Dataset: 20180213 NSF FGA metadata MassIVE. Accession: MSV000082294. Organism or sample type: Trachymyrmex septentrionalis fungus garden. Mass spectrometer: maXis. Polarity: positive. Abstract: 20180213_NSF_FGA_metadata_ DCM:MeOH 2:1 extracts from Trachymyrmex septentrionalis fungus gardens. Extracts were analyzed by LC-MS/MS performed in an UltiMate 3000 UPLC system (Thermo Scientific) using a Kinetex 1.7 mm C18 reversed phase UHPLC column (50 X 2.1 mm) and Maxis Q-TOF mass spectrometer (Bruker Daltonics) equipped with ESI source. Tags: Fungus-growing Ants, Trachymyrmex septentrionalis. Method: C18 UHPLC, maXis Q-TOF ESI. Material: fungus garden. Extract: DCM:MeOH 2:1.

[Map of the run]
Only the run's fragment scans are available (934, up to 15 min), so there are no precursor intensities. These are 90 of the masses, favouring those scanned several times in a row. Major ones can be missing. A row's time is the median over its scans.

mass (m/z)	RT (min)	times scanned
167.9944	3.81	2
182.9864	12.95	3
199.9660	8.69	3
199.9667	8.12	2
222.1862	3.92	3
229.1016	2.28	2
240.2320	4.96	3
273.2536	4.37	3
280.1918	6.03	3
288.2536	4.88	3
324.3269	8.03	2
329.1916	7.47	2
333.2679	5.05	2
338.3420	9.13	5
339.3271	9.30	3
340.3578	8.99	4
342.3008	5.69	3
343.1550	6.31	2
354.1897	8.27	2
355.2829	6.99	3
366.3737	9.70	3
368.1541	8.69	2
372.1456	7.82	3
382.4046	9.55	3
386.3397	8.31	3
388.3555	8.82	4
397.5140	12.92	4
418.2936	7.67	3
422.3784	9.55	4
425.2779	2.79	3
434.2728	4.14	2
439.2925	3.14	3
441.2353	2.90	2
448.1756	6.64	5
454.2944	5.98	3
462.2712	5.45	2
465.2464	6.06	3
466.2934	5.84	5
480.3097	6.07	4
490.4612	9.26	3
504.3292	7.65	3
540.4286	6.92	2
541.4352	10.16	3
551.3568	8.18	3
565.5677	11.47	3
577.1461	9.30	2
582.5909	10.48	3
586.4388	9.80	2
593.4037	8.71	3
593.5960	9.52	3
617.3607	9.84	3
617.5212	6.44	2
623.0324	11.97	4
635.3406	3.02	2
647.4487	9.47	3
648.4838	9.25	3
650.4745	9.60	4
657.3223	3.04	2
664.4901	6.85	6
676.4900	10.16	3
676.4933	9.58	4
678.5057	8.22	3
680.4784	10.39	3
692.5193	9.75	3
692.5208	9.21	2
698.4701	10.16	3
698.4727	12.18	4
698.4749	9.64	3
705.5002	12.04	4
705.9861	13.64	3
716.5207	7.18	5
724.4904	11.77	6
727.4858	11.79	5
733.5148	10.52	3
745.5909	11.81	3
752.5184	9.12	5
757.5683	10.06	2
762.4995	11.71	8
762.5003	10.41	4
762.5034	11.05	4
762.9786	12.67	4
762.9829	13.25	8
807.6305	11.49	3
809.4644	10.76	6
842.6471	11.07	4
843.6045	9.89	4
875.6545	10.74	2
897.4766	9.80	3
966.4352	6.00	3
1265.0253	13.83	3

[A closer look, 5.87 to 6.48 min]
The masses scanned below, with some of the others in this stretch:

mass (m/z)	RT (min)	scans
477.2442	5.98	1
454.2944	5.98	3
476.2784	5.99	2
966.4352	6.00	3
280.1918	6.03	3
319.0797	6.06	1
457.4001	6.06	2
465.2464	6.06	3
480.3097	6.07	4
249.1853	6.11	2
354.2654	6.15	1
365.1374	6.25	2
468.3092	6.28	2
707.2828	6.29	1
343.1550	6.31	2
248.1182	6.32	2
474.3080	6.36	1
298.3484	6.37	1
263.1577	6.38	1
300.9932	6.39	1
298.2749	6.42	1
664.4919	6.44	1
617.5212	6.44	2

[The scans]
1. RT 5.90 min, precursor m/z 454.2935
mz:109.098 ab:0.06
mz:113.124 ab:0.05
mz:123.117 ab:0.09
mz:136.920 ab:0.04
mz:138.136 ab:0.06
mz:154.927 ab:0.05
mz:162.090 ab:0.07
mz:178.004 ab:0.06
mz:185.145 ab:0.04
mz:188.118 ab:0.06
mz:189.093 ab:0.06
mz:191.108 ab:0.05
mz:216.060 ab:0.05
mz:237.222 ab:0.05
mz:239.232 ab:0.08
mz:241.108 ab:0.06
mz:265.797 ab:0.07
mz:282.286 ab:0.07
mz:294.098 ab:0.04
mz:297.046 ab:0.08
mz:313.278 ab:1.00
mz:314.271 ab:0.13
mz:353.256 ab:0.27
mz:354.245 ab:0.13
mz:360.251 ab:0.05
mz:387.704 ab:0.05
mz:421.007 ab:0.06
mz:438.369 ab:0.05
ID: Tentative composition C21H45NO7P+. Much of the strong signal is not assigned to this ion.

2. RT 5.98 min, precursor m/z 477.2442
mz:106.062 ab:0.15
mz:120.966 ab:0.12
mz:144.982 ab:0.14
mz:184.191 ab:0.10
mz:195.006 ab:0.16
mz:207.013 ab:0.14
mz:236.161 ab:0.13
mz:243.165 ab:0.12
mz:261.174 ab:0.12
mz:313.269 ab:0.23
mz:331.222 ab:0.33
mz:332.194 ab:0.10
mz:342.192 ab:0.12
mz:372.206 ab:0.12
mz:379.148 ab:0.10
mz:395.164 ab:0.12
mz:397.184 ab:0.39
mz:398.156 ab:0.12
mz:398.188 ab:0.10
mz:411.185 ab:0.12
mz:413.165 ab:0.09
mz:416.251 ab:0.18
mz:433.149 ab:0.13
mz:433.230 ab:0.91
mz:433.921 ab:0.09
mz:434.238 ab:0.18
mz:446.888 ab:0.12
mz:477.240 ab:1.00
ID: Precursor loses HNCO to 434.238. Formula candidates: C22H41N2O5S2+ 0.09.

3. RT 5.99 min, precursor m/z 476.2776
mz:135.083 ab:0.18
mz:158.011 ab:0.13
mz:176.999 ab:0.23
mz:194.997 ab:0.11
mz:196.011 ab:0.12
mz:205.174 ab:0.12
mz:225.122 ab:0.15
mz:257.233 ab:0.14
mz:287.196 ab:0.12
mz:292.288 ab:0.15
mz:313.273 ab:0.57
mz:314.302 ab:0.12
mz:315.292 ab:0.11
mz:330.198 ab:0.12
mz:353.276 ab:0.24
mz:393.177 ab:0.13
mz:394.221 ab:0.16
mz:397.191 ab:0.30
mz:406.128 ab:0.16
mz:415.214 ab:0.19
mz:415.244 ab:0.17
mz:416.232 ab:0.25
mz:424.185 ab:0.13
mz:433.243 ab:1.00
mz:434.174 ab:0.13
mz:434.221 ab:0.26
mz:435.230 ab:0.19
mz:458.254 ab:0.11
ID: Tentative composition C21H44NNaO7P+. Another ion of the same compound would help confirm this.

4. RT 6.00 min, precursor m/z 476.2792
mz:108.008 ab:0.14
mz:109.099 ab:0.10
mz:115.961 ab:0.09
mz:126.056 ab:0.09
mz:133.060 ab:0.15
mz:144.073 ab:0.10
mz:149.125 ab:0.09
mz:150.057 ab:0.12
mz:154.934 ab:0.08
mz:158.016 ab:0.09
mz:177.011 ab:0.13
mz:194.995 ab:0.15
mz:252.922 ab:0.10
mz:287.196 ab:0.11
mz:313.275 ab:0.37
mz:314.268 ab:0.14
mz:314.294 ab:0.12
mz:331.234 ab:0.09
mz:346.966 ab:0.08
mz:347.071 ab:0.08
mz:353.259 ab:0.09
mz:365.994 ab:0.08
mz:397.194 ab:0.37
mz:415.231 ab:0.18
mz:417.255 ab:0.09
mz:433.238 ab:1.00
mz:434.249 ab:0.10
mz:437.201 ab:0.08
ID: Low-mass fragments fit 126.056 C6H8NO2+.

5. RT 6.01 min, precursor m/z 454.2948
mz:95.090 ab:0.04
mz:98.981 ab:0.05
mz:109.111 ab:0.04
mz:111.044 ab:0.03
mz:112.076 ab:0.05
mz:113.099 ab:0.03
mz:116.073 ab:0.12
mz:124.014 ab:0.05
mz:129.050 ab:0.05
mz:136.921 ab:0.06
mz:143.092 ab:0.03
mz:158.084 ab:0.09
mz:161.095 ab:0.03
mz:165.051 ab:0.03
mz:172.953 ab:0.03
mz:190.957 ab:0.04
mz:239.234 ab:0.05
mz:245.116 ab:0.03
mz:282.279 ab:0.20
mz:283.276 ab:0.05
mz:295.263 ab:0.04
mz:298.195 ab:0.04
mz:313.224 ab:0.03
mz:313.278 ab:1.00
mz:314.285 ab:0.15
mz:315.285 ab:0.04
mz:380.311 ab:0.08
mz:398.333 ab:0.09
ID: Tentative composition C21H45NO7P+. Much of the strong signal is not assigned to this ion.

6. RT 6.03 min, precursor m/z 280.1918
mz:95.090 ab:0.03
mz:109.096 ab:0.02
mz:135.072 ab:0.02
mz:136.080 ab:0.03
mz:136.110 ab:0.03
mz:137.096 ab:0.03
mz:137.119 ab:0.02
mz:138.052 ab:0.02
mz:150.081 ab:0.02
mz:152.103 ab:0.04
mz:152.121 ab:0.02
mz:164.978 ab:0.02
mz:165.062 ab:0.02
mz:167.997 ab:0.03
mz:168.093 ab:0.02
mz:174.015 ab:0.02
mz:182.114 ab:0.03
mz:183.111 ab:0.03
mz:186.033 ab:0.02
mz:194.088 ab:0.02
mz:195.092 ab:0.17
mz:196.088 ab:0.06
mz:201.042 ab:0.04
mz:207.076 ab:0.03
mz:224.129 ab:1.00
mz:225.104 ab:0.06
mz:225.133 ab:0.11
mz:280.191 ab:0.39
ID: Ion C16H26NO3+, likely [M+H]+ of C16H25NO3; structure open. A better scan would help confirm this.
Candidates for C16H25NO3 [M+H]+, with the chance of each:
- Axomadol, COc1cccc(C2(O)CC(O)CCC2CN(C)C)c1 (0.13)
- none of these (0.87)
Assigned peaks:
- m/z 280.191 C16H26NO3+ precursor
- m/z 224.129 C12H18NO3+ (loss of C4H8)

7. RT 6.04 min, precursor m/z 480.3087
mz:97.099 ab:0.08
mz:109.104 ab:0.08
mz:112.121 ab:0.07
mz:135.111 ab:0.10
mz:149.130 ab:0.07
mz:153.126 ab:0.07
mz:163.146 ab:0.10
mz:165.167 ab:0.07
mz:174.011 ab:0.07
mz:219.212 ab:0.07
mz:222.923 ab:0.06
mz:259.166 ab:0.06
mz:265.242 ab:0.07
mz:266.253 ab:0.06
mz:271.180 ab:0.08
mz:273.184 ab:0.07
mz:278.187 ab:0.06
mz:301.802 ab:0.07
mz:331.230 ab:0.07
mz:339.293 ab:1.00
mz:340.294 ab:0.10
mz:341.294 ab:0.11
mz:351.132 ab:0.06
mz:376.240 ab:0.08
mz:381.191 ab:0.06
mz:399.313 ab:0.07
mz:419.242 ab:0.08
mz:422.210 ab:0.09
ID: Ion formula C23H47NO7P+; adduct and structure open.

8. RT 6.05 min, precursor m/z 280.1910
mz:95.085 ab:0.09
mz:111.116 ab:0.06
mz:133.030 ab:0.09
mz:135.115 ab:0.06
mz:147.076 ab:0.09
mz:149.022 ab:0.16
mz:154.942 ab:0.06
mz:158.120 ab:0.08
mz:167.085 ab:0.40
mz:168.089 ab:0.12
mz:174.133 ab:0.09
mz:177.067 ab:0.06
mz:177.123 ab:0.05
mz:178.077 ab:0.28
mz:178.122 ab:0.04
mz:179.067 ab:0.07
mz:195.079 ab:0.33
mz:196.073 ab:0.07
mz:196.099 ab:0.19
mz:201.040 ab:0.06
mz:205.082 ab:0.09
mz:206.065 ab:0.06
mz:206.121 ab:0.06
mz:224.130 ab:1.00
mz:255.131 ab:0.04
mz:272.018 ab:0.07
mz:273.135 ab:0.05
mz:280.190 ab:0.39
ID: Tentative composition C16H26NO3+.

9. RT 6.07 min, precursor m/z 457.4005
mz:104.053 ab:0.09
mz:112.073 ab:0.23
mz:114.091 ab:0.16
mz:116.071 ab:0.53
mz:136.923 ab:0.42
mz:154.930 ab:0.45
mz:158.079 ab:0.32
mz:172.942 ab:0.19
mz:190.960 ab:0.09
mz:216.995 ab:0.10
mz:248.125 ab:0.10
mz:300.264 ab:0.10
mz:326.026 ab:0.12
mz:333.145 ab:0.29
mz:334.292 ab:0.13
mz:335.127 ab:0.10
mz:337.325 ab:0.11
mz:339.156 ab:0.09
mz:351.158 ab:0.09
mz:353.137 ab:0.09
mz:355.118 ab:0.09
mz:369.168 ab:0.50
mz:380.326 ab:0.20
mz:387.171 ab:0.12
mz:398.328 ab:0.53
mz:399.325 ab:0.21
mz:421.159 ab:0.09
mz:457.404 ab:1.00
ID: Precursor loses C3H9N to 398.328. Low-mass fragments fit 116.071 C5H10NO2+.

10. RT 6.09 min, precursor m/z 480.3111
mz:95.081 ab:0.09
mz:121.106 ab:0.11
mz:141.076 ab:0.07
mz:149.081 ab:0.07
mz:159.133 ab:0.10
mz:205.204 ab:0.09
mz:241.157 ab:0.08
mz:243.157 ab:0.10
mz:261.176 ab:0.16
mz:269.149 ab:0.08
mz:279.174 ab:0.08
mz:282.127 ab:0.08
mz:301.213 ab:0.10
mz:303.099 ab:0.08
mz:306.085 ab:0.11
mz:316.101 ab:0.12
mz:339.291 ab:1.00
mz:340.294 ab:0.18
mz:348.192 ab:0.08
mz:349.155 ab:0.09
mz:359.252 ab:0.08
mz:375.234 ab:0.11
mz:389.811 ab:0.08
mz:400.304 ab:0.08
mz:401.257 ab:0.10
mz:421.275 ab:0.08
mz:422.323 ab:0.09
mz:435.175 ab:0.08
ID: Ion formula C23H47NO7P+; adduct and structure open. Likely class: Glycerophospholipids. A better scan would help confirm this.
Assigned peaks:
- m/z 348.192 C16H31NO5P+
- m/z 339.291 C21H39O3+
- m/z 269.149 C11H26O5P+
- m/z 243.157 C13H23O4+
- m/z 149.081 C6H13O4+

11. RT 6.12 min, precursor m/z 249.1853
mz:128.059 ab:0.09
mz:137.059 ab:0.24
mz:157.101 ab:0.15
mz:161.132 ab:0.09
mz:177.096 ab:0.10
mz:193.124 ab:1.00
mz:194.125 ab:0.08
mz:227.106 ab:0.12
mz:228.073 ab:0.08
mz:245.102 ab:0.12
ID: Ion formula C16H25O2+; adduct and structure open. A better scan would help confirm this.

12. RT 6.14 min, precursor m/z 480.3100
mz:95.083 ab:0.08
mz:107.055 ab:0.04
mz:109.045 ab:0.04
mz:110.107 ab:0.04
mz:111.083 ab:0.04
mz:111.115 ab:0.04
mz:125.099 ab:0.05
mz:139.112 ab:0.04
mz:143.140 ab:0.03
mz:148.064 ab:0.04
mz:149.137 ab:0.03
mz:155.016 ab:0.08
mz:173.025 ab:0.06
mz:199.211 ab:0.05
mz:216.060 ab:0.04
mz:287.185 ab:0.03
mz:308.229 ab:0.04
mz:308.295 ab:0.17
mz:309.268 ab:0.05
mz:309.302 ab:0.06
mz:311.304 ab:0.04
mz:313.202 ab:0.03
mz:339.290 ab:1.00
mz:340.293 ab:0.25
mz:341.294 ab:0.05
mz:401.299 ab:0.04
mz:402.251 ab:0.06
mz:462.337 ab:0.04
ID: Fragments are those of a lysophosphatidylethanolamine. Mass fits LPE 18:1, C23H46NO7P, as [M+H]+.
Assigned peaks:
- m/z 339.290 C21H39O3+
- m/z 308.295 C20H38NO+
- m/z 139.112 C9H15O+

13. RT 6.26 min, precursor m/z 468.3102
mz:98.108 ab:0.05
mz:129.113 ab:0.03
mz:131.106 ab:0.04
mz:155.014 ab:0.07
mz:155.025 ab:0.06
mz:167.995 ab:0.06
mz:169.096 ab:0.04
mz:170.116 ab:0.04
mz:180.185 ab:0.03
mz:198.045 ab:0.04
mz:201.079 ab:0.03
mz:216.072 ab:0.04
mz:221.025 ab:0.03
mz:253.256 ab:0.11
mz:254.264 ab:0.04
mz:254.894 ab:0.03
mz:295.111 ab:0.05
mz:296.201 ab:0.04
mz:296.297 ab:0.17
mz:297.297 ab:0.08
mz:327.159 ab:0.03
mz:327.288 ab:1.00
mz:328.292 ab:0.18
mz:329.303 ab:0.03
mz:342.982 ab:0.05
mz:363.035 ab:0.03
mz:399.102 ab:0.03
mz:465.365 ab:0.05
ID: Fragments are those of a lysophosphatidylethanolamine. Mass fits LPE 17:0, C22H46NO7P, as [M+H]+. Branching and the place of the chain on the backbone are not determined.
Assigned peaks:
- m/z 327.288 C20H39O3+
- m/z 296.297 C19H38NO+
- m/z 131.106 C7H15O2+

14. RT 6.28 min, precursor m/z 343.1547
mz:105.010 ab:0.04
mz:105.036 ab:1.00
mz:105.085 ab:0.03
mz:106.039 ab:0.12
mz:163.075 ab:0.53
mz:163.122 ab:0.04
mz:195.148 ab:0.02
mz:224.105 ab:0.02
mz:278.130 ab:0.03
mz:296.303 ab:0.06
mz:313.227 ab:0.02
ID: Ion formula C20H23O5+; adduct and structure open. A better scan would help confirm this. Much of the strong signal is not assigned to this ion.

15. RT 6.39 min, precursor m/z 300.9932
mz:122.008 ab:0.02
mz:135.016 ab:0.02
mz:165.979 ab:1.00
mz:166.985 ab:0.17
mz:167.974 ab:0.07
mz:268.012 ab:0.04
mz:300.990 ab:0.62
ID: Ion C14H9N2S3+, likely [M+H]+ of C14H8N2S3; structure open.
Candidates for C14H8N2S3 [M+H]+, with the chance of each:
- 2-(1,3-benzothiazol-2-ylsulfanyl)-1,3-benzothiazole, c1ccc2sc(Sc3nc4ccccc4s3)nc2c1 (0.35)
- 1-isothiocyanato-4-(4-isothiocyanatophenyl)sulfanylbenzene, S=C=Nc1ccc(Sc2ccc(N=C=S)cc2)cc1 (0.06)
- none of these (0.59)
Assigned peaks:
- m/z 300.990 C14H9N2S3+ precursor
- m/z 165.979 C7H4NS2+

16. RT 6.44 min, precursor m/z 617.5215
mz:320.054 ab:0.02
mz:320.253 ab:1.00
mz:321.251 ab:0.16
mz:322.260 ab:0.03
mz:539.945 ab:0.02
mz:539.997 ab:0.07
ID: Ion formula C36H70N2NaO4+; adduct and structure open.
Assigned peaks:
- m/z 320.253 C18H35NNaO2+

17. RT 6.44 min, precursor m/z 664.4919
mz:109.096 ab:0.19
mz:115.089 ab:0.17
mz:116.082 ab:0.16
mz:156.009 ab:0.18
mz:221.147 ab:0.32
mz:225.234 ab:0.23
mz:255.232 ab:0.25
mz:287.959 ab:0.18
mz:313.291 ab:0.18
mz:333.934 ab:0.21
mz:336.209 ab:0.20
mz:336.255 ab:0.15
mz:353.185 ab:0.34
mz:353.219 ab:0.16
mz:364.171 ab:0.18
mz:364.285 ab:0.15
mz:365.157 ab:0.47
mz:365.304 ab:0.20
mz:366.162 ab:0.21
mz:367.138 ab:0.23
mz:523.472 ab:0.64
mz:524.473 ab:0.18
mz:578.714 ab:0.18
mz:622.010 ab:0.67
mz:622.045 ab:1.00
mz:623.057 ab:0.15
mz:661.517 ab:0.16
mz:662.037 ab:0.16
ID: [M+H]+ of PE 30:0, C35H70NO8P (rule-based lipid annotation). Sum composition; the individual chains are not resolved.
Assigned peaks:
- m/z 523.472 C33H63O4+
- m/z 365.304 C23H41O3+
- m/z 364.285 C22H38NO3+
- m/z 353.185 C19H30O4P+
- m/z 313.291 C23H37+
- m/z 255.232 C16H31O2+

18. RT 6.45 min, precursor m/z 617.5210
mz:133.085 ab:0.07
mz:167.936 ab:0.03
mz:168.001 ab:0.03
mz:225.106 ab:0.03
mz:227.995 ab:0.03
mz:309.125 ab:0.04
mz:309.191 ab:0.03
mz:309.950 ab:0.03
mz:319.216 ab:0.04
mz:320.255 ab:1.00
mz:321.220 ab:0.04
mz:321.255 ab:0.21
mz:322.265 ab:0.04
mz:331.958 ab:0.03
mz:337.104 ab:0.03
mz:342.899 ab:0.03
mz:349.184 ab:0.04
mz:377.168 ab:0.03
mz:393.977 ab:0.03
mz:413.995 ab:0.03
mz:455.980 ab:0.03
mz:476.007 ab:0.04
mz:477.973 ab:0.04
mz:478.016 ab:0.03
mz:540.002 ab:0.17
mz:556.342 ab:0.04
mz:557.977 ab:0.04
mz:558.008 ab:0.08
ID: Ion formula C36H70N2NaO4+; adduct and structure open.

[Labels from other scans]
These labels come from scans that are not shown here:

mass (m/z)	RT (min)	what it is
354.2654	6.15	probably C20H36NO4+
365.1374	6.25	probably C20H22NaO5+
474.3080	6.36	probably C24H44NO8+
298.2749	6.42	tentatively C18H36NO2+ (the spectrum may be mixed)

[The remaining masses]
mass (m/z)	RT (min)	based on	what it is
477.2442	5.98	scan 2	unknown
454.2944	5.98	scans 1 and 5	tentatively C21H45NO7P+ (the spectrum may be mixed)
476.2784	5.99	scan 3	tentatively C21H44NNaO7P+
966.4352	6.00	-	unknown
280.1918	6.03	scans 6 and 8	probably C16H25NO3 [M+H]+
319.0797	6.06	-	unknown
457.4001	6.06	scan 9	unknown
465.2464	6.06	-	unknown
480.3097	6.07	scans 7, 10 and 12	LPE 18:1, C23H46NO7P [M+H]+
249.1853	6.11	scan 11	probably C16H25O2+
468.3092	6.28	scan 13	LPE 17:0, C22H46NO7P [M+H]+
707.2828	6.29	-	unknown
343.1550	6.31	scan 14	probably C20H23O5+ (the spectrum may be mixed)
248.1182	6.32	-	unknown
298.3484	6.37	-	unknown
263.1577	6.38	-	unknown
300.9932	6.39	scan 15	probably C14H8N2S3 [M+H]+
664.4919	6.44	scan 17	PE 30:0, C35H70NO8P [M+H]+
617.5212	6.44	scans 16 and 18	C36H70N2NaO4+